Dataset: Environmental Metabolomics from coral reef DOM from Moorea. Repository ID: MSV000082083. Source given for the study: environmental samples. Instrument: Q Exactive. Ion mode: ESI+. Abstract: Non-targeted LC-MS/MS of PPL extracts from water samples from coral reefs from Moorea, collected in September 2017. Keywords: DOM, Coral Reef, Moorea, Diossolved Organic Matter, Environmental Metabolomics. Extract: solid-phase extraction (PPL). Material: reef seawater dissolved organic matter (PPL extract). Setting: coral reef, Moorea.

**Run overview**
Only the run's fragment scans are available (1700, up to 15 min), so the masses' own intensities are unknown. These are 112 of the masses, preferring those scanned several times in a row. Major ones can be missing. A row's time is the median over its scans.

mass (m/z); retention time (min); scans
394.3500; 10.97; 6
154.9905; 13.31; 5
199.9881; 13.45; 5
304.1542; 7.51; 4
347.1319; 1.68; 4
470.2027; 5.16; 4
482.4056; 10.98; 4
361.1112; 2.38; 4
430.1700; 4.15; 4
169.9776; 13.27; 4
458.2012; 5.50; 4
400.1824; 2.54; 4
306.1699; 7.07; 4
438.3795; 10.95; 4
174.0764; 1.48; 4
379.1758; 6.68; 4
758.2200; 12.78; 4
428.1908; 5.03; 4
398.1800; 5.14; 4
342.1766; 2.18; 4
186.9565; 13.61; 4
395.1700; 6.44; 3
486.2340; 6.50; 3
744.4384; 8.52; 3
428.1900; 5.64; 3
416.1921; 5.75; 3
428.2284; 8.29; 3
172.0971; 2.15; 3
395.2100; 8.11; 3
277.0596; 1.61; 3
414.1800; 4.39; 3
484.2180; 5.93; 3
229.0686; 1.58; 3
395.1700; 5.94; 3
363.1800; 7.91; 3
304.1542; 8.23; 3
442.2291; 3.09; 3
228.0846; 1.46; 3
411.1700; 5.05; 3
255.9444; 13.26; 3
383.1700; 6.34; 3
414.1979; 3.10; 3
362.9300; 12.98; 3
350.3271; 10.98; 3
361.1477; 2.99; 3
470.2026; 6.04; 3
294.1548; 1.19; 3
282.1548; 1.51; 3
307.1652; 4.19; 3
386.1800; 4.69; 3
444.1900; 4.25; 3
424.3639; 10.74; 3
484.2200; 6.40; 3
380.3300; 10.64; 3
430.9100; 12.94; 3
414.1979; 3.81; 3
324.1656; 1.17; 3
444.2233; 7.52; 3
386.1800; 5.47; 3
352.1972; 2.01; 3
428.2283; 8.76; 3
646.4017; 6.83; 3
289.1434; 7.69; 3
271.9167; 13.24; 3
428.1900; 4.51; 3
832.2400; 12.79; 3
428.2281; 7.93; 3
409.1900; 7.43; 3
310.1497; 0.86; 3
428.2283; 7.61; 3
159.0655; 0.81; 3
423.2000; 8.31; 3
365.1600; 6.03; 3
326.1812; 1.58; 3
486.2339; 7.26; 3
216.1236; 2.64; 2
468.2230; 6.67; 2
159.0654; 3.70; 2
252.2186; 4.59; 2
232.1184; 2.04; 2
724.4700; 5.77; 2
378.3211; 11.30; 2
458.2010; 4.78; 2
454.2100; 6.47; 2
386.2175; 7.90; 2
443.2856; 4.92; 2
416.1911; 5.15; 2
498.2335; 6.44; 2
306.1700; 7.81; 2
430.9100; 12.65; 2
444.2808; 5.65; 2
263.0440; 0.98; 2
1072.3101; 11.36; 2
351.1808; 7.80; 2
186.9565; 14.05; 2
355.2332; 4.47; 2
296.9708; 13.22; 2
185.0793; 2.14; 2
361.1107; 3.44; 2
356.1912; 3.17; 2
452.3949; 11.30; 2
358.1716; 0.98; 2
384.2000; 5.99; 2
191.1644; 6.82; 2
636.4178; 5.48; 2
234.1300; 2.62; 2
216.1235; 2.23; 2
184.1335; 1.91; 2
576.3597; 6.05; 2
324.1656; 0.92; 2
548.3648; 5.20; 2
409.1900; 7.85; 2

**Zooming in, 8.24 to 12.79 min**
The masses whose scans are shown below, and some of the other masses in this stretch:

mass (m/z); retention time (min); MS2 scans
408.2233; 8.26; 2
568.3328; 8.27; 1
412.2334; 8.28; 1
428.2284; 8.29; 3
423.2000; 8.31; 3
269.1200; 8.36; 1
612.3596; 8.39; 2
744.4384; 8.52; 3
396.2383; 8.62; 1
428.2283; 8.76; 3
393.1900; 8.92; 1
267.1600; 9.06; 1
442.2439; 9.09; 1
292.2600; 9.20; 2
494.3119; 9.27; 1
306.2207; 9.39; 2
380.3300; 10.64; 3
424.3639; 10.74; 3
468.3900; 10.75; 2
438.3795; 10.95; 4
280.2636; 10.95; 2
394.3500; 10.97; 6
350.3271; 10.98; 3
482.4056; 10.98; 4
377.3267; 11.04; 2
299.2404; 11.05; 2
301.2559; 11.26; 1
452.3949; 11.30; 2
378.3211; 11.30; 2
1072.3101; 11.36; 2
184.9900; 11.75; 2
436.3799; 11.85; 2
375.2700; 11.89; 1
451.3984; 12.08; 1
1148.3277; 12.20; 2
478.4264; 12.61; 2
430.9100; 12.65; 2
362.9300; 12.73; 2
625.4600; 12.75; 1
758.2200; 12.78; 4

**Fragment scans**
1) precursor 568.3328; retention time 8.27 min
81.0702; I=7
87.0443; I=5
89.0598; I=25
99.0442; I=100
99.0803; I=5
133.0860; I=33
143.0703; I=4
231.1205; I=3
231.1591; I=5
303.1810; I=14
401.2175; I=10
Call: Likely formula C26H46O12 ([M+NH4]+, ion C26H50NO12+).
Assigned peaks: 81.0702 C6H9+; 87.0443 C4H7O2+; 89.0598 C4H9O2+; 99.0442 C5H7O2+; 99.0803 C6H11O+; 133.0860 C6H13O3+; 231.1591 C12H23O4+; 303.1810 C15H27O6+

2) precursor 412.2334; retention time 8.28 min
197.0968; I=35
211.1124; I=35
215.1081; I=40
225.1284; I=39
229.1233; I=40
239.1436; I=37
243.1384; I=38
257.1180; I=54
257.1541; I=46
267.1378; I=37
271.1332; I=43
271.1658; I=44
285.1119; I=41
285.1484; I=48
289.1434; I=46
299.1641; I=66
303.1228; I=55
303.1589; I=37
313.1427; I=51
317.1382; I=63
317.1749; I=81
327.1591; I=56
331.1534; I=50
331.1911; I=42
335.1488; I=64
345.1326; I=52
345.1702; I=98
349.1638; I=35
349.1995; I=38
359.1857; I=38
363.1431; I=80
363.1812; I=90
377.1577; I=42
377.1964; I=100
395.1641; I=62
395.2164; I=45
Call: Likely formula C21H30O7 ([M+NH4]+, ion C21H34NO7+).
Assigned peaks: 197.0968 C14H13O+; 211.1124 C15H15O+; 225.1284 C16H17O+; 267.1378 C18H19O2+; 285.1484 C18H21O3+; 299.1641 C19H23O3+; 303.1589 C18H23O4+; 317.1382 C18H21O5+; 317.1749 C19H25O4+; 327.1591 C20H23O4+; 331.1911 C20H27O4+; 335.1488 C18H23O6+; 345.1702 C20H25O5+; 359.1857 C21H27O5+ (loss of 2 H2O + NH3); 363.1812 C20H27O6+; 377.1964 C21H29O6+ (loss of H2O + NH3)

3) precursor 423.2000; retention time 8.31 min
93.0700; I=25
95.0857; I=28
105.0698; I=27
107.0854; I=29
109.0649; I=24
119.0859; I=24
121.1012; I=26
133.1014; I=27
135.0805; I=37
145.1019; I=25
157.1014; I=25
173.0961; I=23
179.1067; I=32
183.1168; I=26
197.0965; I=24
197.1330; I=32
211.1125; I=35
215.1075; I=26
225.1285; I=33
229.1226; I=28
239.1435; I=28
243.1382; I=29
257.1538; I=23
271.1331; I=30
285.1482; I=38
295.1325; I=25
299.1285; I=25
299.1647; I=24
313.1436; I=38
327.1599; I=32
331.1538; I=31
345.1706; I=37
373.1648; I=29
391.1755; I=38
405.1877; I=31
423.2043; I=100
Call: Likely formula C22H30O8 ([M+H]+, ion C22H31O8+).
Assigned peaks: 93.0700 C7H9+; 95.0857 C7H11+; 105.0698 C8H9+; 107.0854 C8H11+; 109.0649 C7H9O+; 119.0859 C9H11+; 121.1012 C9H13+; 133.1014 C10H13+; 135.0805 C9H11O+; 145.1019 C11H13+; 157.1014 C12H13+; 173.0961 C12H13O+; 179.1067 C11H15O2+; 183.1168 C14H15+; 197.0965 C14H13O+; 197.1330 C15H17+; 211.1125 C15H15O+; 215.1075 C14H15O2+; 225.1285 C16H17O+; 229.1226 C15H17O2+; 239.1435 C17H19O+; 243.1382 C16H19O2+; 257.1538 C17H21O2+; 271.1331 C17H19O3+; 285.1482 C18H21O3+; 295.1325 C19H19O3+; 299.1647 C19H23O3+; 313.1436 C19H21O4+; 327.1599 C20H23O4+; 331.1538 C19H23O5+ (loss of C3H8O3); 345.1706 C20H25O5+ (loss of C2H6O3); 373.1648 C21H25O6+; 391.1755 C21H27O7+ (loss of CH4O); 423.2043 C22H31O8+ (precursor)

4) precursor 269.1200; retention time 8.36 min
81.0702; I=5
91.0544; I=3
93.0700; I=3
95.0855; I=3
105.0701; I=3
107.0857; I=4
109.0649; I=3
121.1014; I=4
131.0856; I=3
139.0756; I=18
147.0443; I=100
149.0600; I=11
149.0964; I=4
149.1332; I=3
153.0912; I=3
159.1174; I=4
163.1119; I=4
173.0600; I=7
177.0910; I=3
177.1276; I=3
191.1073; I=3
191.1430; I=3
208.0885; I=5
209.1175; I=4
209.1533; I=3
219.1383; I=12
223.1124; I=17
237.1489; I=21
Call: Reads as calcium adduct ion (CaC10H26O3Cl+).

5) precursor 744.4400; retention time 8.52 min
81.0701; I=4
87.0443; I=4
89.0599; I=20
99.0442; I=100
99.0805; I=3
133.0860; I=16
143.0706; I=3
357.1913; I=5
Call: Likely formula C34H62O16 ([M+NH4]+, ion C34H66NO16+).
Assigned peaks: 87.0443 C4H7O2+; 89.0599 C4H9O2+; 99.0442 C5H7O2+; 133.0860 C6H13O3+; 357.1913 C18H29O7+

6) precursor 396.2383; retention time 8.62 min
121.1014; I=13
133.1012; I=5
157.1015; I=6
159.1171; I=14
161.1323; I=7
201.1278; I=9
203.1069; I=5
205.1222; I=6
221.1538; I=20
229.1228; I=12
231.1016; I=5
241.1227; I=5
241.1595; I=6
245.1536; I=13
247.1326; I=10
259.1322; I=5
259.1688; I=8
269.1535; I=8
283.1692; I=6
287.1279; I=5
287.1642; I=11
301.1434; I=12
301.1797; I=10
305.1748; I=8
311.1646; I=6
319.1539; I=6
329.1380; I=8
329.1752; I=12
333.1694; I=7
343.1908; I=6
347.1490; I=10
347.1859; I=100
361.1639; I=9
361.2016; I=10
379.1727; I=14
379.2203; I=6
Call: Likely formula C21H30O6 ([M+NH4]+, ion C21H34NO6+).
Assigned peaks: 121.1014 C9H13+; 133.1012 C10H13+; 157.1015 C12H13+; 159.1171 C12H15+; 161.1323 C12H17+; 201.1278 C14H17O+; 203.1069 C13H15O2+; 205.1222 C13H17O2+; 221.1538 C14H21O2+; 245.1536 C16H21O2+; 247.1326 C15H19O3+; 259.1688 C17H23O2+; 269.1535 C18H21O2+; 283.1692 C19H23O2+; 287.1642 C18H23O3+; 301.1434 C18H21O4+; 301.1797 C19H25O3+; 305.1748 C18H25O4+ (loss of C3H9NO2); 311.1646 C20H23O3+; 319.1539 C18H23O5+; 329.1752 C20H25O4+; 333.1694 C19H25O5+; 343.1908 C21H27O4+ (loss of 2 H2O + NH3); 347.1859 C20H27O5+; 361.2016 C21H29O5+ (loss of H2O + NH3)

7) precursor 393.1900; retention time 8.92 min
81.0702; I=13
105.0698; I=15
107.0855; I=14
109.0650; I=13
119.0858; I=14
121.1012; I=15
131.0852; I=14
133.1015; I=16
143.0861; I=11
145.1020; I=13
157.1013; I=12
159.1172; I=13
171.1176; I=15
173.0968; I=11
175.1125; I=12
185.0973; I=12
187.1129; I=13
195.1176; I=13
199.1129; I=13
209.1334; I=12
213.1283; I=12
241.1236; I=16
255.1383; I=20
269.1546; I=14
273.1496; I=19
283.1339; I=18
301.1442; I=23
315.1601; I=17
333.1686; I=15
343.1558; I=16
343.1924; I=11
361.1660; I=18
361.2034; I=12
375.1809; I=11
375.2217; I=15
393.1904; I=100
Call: Ion formula C21H29O7+; adduct and structure open.
Assigned peaks: 81.0702 C6H9+; 105.0698 C8H9+; 107.0855 C8H11+; 109.0650 C7H9O+; 119.0858 C9H11+; 121.1012 C9H13+; 131.0852 C10H11+; 133.1015 C10H13+; 143.0861 C11H11+; 145.1020 C11H13+; 157.1013 C12H13+; 159.1172 C12H15+; 171.1176 C13H15+; 173.0968 C12H13O+; 175.1125 C12H15O+; 185.0973 C13H13O+; 187.1129 C13H15O+; 195.1176 C15H15+; 199.1129 C14H15O+; 209.1334 C16H17+; 213.1283 C15H17O+; 241.1236 C16H17O2+; 255.1383 C17H19O2+; 269.1546 C18H21O2+; 273.1496 C17H21O3+; 283.1339 C18H19O3+; 301.1442 C18H21O4+ (loss of C3H8O3); 315.1601 C19H23O4+ (loss of C2H6O3); 361.1660 C20H25O6+ (loss of CH4O); 375.1809 C21H27O6+ (loss of H2O); 393.1904 C21H29O7+ (precursor)

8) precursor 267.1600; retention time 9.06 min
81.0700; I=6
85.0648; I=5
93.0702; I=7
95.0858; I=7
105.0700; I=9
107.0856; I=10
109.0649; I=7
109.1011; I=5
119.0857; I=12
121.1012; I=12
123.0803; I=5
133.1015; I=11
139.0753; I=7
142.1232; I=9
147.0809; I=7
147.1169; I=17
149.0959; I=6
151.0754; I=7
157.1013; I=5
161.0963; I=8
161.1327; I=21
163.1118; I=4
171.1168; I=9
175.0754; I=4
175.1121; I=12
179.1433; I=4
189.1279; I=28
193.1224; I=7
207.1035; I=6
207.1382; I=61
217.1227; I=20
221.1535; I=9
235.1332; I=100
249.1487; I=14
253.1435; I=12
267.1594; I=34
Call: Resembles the [M+H]+ spectrum of Methyl jasmonate (CCC=CCC1C(=O)CCC1CC(=O)OC, m/z 225.1485); the precursor differs by +C2H2O. Ion C15H23O4+, neutral C15H22O4. Treat the relationship as a lead only.
Assigned peaks: 81.0700 C6H9+; 85.0648 C5H9O+; 93.0702 C7H9+; 95.0858 C7H11+; 105.0700 C8H9+; 107.0856 C8H11+; 109.0649 C7H9O+; 109.1011 C8H13+; 119.0857 C9H11+; 121.1012 C9H13+; 123.0803 C8H11O+; 133.1015 C10H13+; 139.0753 C8H11O2+; 147.0809 C10H11O+; 147.1169 C11H15+; 149.0959 C10H13O+; 151.0754 C9H11O2+; 161.0963 C11H13O+; 161.1327 C12H17+; 163.1118 C11H15O+; 175.1121 C12H15O+ (loss of C3H8O3); 189.1279 C13H17O+ (loss of C2H6O3); 193.1224 C12H17O2+ (loss of C3H6O2); 207.1382 C13H19O2+ (loss of C2H4O2); 217.1227 C14H17O2+; 235.1332 C14H19O3+ (loss of CH4O); 249.1487 C15H21O3+ (loss of H2O); 267.1594 C15H23O4+ (precursor)

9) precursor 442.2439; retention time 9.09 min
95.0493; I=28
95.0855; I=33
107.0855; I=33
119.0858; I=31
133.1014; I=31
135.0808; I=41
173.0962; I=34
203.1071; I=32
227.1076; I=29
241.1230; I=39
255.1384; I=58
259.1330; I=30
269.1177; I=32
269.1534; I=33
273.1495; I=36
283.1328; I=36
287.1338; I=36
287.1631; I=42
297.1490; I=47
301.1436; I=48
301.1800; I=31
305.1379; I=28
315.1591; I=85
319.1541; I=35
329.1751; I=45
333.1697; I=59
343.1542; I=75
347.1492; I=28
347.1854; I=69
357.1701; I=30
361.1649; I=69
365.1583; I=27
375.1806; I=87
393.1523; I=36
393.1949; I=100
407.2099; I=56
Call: Likely formula C22H32O8 ([M+NH4]+, ion C22H36NO8+).
Assigned peaks: 95.0493 C6H7O+; 95.0855 C7H11+; 107.0855 C8H11+; 119.0858 C9H11+; 133.1014 C10H13+; 135.0808 C9H11O+; 173.0962 C12H13O+; 203.1071 C13H15O2+; 227.1076 C15H15O2+; 241.1230 C16H17O2+; 297.1490 C19H21O3+; 301.1800 C19H25O3+; 315.1591 C19H23O4+; 329.1751 C20H25O4+; 333.1697 C19H25O5+; 343.1542 C20H23O5+; 347.1492 C19H23O6+; 347.1854 C20H27O5+; 357.1701 C21H25O5+; 361.1649 C20H25O6+; 375.1806 C21H27O6+

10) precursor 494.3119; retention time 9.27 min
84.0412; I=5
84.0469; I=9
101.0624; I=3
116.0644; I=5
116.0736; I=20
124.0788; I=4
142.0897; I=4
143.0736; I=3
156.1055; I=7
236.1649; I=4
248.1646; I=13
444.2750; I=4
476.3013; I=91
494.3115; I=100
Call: Best ion formula, uncertain: C27H44NO7+. A better scan would help confirm this.
Assigned peaks: 248.1646 C15H22NO2+; 444.2750 C26H38NO5+; 476.3013 C27H42NO6+ (loss of H2O); 494.3115 C27H44NO7+ (precursor)

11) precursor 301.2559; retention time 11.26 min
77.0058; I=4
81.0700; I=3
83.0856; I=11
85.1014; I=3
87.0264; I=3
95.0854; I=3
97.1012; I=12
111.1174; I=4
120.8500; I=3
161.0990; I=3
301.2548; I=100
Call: Ion formula C18H37OS+; adduct and structure open. A better scan would help confirm this.
Assigned peaks: 77.0058 C2H5OS+; 81.0700 C6H9+; 83.0856 C6H11+; 85.1014 C6H13+; 87.0264 C4H7S+; 95.0854 C7H11+; 97.1012 C7H13+; 111.1174 C8H15+; 161.0990 C8H17OS+; 301.2548 C18H37OS+ (precursor)

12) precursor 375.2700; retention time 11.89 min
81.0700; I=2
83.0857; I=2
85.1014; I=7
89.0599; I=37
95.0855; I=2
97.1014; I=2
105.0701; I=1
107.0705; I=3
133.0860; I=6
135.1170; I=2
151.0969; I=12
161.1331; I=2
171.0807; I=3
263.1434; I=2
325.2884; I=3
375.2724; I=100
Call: By mass alone: 161.1331 C12H17+, 151.0969 C6H15O4+, 135.1170 C10H15+, 133.0860 C6H13O3+, 107.0705 C4H11O3+, 97.1014 C7H13+, 89.0599 C4H9O2+, 85.1014 C6H13+, 83.0857 C6H11+, 81.0700 C6H9+. Often a marker: 133.0860 (polyethylene glycol unit), 89.0599 (polyethylene glycol unit); isomers are possible. No formula scored well. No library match.

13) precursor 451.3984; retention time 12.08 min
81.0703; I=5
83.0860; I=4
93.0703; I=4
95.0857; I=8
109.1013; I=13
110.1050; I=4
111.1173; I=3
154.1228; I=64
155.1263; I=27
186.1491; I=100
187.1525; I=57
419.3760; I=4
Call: Likely formula C28H51NO3 ([M+H]+, ion C28H52NO3+). The selected precursor is its M+1 isotope peak.

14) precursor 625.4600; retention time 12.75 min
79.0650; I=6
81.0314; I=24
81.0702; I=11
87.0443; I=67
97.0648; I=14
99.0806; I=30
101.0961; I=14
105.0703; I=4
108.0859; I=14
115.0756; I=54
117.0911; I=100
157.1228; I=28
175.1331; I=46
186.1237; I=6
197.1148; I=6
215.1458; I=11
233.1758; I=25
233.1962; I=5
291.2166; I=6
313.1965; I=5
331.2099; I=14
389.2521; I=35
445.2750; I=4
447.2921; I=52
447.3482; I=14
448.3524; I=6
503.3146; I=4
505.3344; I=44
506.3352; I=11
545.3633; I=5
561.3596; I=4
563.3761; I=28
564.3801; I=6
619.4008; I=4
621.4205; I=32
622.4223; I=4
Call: By mass alone: 157.1228 C9H17O2+, 117.0911 C6H13O2+, 115.0756 C6H11O2+, 101.0961 C6H13O+, 99.0806 C6H11O+, 97.0648 C6H9O+, 87.0443 C4H7O2+, 81.0702 C6H9+. No formula scored well. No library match.

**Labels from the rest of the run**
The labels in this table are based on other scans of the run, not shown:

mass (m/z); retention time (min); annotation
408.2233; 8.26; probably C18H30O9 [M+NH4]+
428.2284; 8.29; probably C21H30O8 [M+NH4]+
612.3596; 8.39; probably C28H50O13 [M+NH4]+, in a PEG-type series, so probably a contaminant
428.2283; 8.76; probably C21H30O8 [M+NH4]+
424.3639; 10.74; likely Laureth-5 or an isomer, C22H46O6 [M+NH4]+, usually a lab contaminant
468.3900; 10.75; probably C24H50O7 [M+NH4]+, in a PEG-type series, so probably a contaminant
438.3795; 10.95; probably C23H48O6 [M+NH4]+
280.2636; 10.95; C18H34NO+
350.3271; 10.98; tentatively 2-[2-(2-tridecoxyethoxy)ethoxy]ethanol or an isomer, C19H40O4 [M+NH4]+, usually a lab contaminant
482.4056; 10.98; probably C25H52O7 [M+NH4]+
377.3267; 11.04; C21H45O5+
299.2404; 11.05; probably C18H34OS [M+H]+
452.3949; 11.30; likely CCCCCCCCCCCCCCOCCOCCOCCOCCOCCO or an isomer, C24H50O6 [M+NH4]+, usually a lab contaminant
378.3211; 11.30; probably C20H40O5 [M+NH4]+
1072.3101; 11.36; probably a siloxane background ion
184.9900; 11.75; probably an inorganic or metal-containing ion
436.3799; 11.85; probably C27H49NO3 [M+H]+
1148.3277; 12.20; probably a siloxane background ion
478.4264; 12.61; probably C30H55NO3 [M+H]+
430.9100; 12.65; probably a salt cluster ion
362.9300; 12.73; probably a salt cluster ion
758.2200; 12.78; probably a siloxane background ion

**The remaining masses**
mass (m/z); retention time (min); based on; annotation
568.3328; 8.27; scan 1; probably C26H46O12 [M+NH4]+, in a PEG-type series, so probably a contaminant
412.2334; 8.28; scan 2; probably C21H30O7 [M+NH4]+
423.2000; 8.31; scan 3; probably C22H30O8 [M+H]+
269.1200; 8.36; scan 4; probably a calcium adduct ion
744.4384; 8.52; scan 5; probably C34H62O16 [M+NH4]+, in a PEG-type series, so probably a contaminant
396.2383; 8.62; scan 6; probably C21H30O6 [M+NH4]+
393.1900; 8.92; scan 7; C21H29O7+
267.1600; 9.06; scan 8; probably C15H22O4 [M+H]+
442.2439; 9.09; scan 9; probably C22H32O8 [M+NH4]+
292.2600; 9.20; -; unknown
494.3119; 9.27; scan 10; tentatively C27H44NO7+
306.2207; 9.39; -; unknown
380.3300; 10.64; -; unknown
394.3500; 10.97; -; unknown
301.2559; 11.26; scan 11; probably C18H37OS+
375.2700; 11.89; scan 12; unknown
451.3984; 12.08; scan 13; perhaps an isotope peak of C28H52NO3+
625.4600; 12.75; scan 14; unknown